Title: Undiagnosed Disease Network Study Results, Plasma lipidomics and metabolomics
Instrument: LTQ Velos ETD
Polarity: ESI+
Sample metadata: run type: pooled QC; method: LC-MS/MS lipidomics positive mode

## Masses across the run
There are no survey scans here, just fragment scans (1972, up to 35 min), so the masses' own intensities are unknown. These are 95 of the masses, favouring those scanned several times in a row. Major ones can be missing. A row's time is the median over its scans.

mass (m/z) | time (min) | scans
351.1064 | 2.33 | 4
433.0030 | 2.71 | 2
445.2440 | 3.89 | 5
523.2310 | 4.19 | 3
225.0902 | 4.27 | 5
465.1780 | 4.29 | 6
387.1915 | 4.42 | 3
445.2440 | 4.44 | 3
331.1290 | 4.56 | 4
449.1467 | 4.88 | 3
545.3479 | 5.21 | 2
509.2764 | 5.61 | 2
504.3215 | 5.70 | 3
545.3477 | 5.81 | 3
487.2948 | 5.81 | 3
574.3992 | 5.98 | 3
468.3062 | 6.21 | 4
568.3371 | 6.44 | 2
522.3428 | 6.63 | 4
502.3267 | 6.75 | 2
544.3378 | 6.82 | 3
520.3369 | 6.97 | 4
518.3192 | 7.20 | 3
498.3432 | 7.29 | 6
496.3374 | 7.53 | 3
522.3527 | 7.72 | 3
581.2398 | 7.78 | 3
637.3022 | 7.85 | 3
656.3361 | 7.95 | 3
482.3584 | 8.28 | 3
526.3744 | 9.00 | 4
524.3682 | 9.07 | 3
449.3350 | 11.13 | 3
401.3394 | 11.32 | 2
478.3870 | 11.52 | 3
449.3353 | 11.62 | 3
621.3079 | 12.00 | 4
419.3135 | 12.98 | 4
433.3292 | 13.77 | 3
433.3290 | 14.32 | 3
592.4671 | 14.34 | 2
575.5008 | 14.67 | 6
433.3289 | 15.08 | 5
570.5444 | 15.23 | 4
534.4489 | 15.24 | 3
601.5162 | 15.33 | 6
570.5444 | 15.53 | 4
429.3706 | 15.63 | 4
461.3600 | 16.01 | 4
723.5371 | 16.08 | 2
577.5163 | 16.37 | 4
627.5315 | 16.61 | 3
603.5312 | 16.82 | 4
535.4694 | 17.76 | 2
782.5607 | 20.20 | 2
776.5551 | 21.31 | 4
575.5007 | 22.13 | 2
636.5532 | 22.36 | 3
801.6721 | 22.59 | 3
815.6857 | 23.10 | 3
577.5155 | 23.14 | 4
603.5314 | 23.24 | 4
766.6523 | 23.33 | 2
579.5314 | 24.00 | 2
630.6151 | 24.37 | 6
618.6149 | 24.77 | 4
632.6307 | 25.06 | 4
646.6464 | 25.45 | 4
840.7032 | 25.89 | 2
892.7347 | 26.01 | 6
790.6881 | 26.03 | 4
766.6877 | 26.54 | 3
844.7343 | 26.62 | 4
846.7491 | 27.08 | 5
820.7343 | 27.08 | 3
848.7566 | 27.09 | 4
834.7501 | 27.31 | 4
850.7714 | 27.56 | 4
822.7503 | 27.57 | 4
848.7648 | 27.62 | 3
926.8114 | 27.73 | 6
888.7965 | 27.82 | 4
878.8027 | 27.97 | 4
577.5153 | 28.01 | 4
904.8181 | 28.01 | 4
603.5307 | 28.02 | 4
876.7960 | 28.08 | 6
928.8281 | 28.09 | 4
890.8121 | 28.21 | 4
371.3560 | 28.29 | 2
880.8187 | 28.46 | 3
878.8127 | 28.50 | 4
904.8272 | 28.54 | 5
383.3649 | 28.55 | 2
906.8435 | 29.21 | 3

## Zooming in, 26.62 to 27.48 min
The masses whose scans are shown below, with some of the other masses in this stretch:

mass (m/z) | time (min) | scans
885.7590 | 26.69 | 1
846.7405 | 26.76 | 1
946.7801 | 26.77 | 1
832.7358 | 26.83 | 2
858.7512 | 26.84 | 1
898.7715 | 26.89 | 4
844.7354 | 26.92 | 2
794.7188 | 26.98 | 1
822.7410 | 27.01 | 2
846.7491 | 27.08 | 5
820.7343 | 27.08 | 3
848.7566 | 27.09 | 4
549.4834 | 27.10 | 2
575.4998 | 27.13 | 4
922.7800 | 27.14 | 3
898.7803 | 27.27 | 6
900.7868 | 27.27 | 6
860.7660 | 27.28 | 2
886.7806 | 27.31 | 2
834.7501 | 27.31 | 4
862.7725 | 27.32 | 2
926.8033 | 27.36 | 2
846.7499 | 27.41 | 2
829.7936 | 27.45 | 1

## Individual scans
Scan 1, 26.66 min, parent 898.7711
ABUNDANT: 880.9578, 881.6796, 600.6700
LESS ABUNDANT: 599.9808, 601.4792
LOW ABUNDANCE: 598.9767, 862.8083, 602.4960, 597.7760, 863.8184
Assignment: Best ion formula, uncertain: C57H102NO6+. The selected precursor is its M+2 isotope peak.

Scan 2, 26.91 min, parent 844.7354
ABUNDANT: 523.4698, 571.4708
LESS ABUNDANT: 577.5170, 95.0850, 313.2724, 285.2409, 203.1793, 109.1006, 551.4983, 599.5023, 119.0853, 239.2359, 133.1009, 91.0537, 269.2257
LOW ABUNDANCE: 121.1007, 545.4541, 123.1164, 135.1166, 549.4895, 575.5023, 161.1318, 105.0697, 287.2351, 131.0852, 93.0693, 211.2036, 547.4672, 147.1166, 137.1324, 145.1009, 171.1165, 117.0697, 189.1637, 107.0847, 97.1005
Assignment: Level 3: TG 50:4 | C53H94O6 | [M+NH4]+.
Peak assignments: 91.0537 = C7H7+; 93.0693 = C7H9+; 95.0850 = C7H11+; 97.1005 = C7H13+; 105.0697 = C8H9+; 107.0847 = C8H11+; 109.1006 = C8H13+; 117.0697 = C9H9+; 119.0853 = C9H11+; 121.1007 = C9H13+; 123.1164 = C9H15+; 131.0852 = C10H11+; 133.1009 = C10H13+; 135.1166 = C10H15+; 137.1324 = C10H17+; 145.1009 = C11H13+; 147.1166 = C11H15+; 161.1318 = C12H17+; 171.1165 = C13H15+; 189.1637 = C14H21+; 203.1793 = C15H23+; 239.2359 = C16H31O+; 269.2257 = C20H29+; 285.2409 = C17H33O3+; 287.2351 = C20H31O+; 313.2724 = C19H37O3+; 523.4698 = C33H63O4+; 545.4541 = C35H61O4+; 571.4708 = C37H63O4+; 575.5023 = C37H67O4+; 577.5170 = C37H69O4+; 599.5023 = C39H67O4+

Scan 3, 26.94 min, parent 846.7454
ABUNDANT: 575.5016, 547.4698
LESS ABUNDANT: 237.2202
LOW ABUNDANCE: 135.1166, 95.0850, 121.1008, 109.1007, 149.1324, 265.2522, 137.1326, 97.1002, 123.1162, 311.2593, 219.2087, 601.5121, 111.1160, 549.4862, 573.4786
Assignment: C53H100NO6+; most likely C53H96O6 as [M+NH4]+. No structure assigned. Confidence 0.95. Class: Glycerolipids.
Peak assignments: 95.0850 = C7H11+; 97.1002 = C7H13+; 109.1007 = C8H13+; 121.1008 = C9H13+; 123.1162 = C9H15+; 135.1166 = C10H15+; 137.1326 = C10H17+; 149.1324 = C11H17+; 237.2202 = C16H29O+; 265.2522 = C18H33O+; 547.4698 = C35H63O4+; 575.5016 = C37H67O4+

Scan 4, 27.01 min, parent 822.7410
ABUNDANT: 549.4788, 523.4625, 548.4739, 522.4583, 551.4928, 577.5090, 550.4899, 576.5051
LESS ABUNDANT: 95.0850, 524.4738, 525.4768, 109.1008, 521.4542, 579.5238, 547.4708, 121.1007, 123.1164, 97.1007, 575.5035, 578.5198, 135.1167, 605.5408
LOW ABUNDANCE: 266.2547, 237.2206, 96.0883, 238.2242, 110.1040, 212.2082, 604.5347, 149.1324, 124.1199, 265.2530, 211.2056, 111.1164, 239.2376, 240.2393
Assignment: Best ion formula, uncertain: C51H98NO6+. The selected precursor is its M+2 isotope peak.

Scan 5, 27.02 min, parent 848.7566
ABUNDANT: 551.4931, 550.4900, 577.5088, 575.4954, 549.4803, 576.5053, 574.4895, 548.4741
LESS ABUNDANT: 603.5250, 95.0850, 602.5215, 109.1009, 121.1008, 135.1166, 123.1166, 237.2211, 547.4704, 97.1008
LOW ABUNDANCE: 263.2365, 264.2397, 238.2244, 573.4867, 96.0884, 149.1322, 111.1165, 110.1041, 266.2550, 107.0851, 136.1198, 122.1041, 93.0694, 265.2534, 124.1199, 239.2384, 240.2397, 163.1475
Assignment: The ion is C53H100NO6+. The selected precursor is its M+2 isotope peak.

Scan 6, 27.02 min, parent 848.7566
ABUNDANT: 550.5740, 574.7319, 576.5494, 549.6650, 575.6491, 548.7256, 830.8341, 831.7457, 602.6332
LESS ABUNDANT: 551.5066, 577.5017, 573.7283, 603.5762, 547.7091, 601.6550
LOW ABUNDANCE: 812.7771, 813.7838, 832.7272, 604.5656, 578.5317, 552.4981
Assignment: Best ion formula, uncertain: C53H100NO6+. The selected precursor is its M+2 isotope peak.

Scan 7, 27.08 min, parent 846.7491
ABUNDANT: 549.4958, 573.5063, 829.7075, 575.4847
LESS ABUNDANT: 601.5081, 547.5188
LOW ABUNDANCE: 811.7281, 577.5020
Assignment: Best ion formula, uncertain: C53H100NO6+. This scan alone may not settle the call.

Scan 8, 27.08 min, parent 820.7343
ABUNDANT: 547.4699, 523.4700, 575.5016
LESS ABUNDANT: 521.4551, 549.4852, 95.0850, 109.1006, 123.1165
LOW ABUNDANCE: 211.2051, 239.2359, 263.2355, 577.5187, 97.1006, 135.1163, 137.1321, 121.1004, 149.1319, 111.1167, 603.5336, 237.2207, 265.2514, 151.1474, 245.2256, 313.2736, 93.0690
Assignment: Lipid: TG 48:2 (C51H94O6, [M+NH4]+). Only the total of carbons and double bonds is known.
Peak assignments: 95.0850 = C7H11+; 97.1006 = C7H13+; 109.1006 = C8H13+; 111.1167 = C8H15+; 121.1004 = C9H13+; 123.1165 = C9H15+; 135.1163 = C10H15+; 137.1321 = C10H17+; 149.1319 = C11H17+; 151.1474 = C11H19+; 211.2051 = C14H27O+; 237.2207 = C16H29O+; 239.2359 = C16H31O+; 263.2355 = C18H31O+; 265.2514 = C18H33O+; 521.4551 = C33H61O4+; 523.4700 = C33H63O4+; 547.4699 = C35H63O4+; 549.4852 = C35H65O4+; 575.5016 = C37H67O4+; 577.5187 = C37H69O4+; 603.5336 = C39H71O4+

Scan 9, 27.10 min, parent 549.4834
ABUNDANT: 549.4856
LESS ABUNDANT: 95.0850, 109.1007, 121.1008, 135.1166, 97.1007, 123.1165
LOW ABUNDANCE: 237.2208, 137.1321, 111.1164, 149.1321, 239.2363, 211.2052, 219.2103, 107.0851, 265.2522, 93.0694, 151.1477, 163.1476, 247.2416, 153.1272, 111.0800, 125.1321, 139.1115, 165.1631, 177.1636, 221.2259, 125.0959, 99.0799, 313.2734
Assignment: C35H65O4+; most likely C35H66O5 as [M+H-H2O]+. No structure assigned. Confidence 0.92.
Peak assignments: 93.0694 = C7H9+; 95.0850 = C7H11+; 97.1007 = C7H13+; 107.0851 = C8H11+; 109.1007 = C8H13+; 111.0800 = C7H11O+; 111.1164 = C8H15+; 121.1008 = C9H13+; 123.1165 = C9H15+; 125.1321 = C9H17+; 135.1166 = C10H15+; 137.1321 = C10H17+; 139.1115 = C9H15O+; 149.1321 = C11H17+; 151.1477 = C11H19+; 153.1272 = C10H17O+; 163.1476 = C12H19+; 165.1631 = C12H21+; 177.1636 = C13H21+; 211.2052 = C14H27O+; 219.2103 = C16H27+; 221.2259 = C16H29+; 237.2208 = C16H29O+; 239.2363 = C16H31O+; 247.2416 = C18H31+; 265.2522 = C18H33O+; 549.4856 = precursor

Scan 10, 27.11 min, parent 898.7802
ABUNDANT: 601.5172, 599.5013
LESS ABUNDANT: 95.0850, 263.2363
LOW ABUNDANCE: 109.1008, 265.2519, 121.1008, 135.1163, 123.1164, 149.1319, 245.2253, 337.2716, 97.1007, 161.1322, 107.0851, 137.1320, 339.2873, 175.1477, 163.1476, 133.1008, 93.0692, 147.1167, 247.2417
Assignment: [M+NH4]+ of TG 54:5, C57H100O6 (rule-based lipid annotation).
Peak assignments: 95.0850 = C7H11+; 97.1007 = C7H13+; 107.0851 = C8H11+; 109.1008 = C8H13+; 121.1008 = C9H13+; 123.1164 = C9H15+; 135.1163 = C10H15+; 137.1320 = C10H17+; 149.1319 = C11H17+; 161.1322 = C12H17+; 175.1477 = C13H19+; 245.2253 = C18H29+; 263.2363 = C18H31O+; 265.2519 = C18H33O+; 337.2716 = C21H37O3+; 339.2873 = C21H39O3+; 599.5013 = C39H67O4+; 601.5172 = C39H69O4+

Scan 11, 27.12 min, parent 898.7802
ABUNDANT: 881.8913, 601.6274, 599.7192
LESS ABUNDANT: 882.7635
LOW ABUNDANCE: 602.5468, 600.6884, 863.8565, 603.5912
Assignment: Best ion formula, uncertain: C57H104NO6+.

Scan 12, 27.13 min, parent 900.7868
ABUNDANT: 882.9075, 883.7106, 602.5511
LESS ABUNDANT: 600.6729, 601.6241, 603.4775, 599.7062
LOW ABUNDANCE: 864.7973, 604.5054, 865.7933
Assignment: Best ion formula, uncertain: C57H104NO6+. The selected precursor is its M+2 isotope peak.

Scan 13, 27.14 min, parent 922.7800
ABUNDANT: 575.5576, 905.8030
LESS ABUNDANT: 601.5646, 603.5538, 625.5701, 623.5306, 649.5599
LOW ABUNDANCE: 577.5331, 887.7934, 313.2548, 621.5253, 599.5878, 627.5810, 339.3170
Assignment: Best ion formula, uncertain: C59H104NO6+.

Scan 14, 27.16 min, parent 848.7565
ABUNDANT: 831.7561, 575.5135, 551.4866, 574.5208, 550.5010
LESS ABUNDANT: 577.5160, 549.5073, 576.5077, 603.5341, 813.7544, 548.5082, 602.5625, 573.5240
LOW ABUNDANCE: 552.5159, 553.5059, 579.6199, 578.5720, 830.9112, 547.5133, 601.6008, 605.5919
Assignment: Best ion formula, uncertain: C53H100NO6+. The selected precursor is its M+2 isotope peak.

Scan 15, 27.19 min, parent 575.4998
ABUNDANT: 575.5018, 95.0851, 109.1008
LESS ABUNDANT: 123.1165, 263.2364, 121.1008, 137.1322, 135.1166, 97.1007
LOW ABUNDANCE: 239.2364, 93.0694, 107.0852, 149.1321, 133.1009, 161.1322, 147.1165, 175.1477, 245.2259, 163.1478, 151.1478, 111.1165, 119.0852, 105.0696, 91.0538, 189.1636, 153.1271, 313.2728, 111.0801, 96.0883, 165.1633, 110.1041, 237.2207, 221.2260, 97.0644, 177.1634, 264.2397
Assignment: The ion is C37H67O4+. Confidence 0.99.
Peak assignments: 91.0538 = C7H7+; 93.0694 = C7H9+; 95.0851 = C7H11+; 97.1007 = C7H13+; 105.0696 = C8H9+; 107.0852 = C8H11+; 109.1008 = C8H13+; 111.0801 = C7H11O+; 111.1165 = C8H15+; 119.0852 = C9H11+; 121.1008 = C9H13+; 123.1165 = C9H15+; 133.1009 = C10H13+; 135.1166 = C10H15+; 137.1322 = C10H17+; 147.1165 = C11H15+; 149.1321 = C11H17+; 151.1478 = C11H19+; 153.1271 = C10H17O+; 161.1322 = C12H17+; 163.1478 = C12H19+; 165.1633 = C12H21+; 175.1477 = C13H19+; 189.1636 = C14H21+; 239.2364 = C16H31O+; 245.2259 = C18H29+; 263.2364 = C18H31O+; 313.2728 = C19H37O3+; 575.5018 = precursor

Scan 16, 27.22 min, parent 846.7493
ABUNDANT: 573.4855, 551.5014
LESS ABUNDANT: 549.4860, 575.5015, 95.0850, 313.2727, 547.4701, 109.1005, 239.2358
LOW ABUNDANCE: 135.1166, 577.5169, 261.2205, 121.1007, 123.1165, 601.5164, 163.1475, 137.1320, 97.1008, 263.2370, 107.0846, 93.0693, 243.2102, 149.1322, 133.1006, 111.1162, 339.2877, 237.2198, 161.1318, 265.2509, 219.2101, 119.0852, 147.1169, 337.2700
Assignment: triacylglycerol; TG 50:3; C53H96O6; [M+NH4]+.
Peak assignments: 93.0693 = C7H9+; 95.0850 = C7H11+; 97.1008 = C7H13+; 107.0846 = C8H11+; 109.1005 = C8H13+; 111.1162 = C8H15+; 121.1007 = C9H13+; 123.1165 = C9H15+; 133.1006 = C10H13+; 135.1166 = C10H15+; 137.1320 = C10H17+; 149.1322 = C11H17+; 161.1318 = C12H17+; 163.1475 = C12H19+; 237.2198 = C16H29O+; 239.2358 = C16H31O+; 243.2102 = C18H27+; 261.2205 = C18H29O+; 263.2370 = C18H31O+; 313.2727 = C19H37O3+; 339.2877 = C21H39O3+; 547.4701 = C35H63O4+; 549.4860 = C35H65O4+; 551.5014 = C35H67O4+; 573.4855 = C37H65O4+; 575.5015 = C37H67O4+; 577.5169 = C37H69O4+; 601.5164 = C39H69O4+

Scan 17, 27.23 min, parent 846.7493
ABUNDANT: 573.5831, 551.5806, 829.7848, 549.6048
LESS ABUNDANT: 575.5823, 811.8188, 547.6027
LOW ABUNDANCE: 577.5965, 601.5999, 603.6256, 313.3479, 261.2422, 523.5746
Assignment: The ion is C53H100NO6+. This scan alone may not settle the call.

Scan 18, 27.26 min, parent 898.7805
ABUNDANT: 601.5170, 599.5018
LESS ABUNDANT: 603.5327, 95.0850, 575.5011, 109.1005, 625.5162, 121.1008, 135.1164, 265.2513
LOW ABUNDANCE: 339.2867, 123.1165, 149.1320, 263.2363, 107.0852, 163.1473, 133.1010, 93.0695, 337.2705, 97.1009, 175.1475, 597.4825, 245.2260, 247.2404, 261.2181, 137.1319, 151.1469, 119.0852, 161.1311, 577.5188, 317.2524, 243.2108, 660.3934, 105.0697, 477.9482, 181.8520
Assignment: triacylglycerol; TG 54:5; C57H100O6; [M+NH4]+.
Peak assignments: 93.0695 = C7H9+; 95.0850 = C7H11+; 97.1009 = C7H13+; 105.0697 = C8H9+; 107.0852 = C8H11+; 109.1005 = C8H13+; 119.0852 = C9H11+; 121.1008 = C9H13+; 123.1165 = C9H15+; 133.1010 = C10H13+; 135.1164 = C10H15+; 137.1319 = C10H17+; 149.1320 = C11H17+; 151.1469 = C11H19+; 161.1311 = C12H17+; 163.1473 = C12H19+; 175.1475 = C13H19+; 243.2108 = C18H27+; 245.2260 = C18H29+; 247.2404 = C18H31+; 263.2363 = C18H31O+; 265.2513 = C18H33O+; 575.5011 = C37H67O4+; 577.5188 = C37H69O4+; 599.5018 = C39H67O4+; 601.5170 = C39H69O4+; 603.5327 = C39H71O4+; 625.5162 = C41H69O4+

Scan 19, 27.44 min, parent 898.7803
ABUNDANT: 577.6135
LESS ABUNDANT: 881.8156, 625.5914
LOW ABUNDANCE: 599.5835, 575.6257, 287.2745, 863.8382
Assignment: Best ion formula, uncertain: C57H104NO6+. Confidence 0.84.
Peak assignments: 625.5914 = C43H77O2+

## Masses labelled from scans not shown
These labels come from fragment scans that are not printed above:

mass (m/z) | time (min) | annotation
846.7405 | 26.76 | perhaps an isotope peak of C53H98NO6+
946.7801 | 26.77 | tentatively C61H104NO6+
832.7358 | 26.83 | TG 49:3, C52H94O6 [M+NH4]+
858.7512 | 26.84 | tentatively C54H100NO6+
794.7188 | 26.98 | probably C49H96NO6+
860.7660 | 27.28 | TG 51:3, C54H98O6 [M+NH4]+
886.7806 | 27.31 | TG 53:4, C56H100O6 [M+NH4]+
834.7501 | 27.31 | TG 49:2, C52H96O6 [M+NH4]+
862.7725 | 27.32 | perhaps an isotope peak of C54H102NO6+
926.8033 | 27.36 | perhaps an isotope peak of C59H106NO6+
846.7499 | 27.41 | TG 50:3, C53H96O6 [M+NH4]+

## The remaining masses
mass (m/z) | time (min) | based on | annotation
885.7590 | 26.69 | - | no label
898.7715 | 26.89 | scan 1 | perhaps an isotope peak of C57H102NO6+
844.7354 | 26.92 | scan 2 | TG 50:4, C53H94O6 [M+NH4]+
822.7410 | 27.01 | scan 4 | perhaps an isotope peak of C51H98NO6+
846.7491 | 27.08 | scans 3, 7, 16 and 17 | TG 50:3, C53H96O6 [M+NH4]+
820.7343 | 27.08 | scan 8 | TG 48:2, C51H94O6 [M+NH4]+
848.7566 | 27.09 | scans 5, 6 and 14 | perhaps an isotope peak of C53H100NO6+
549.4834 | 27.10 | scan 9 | probably C35H66O5 [M+H-H2O]+
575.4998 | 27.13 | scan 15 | C37H67O4+
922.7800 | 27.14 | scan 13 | tentatively C59H104NO6+
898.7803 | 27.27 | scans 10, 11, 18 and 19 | TG 54:5, C57H100O6 [M+NH4]+
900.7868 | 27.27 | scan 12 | perhaps an isotope peak of C57H104NO6+
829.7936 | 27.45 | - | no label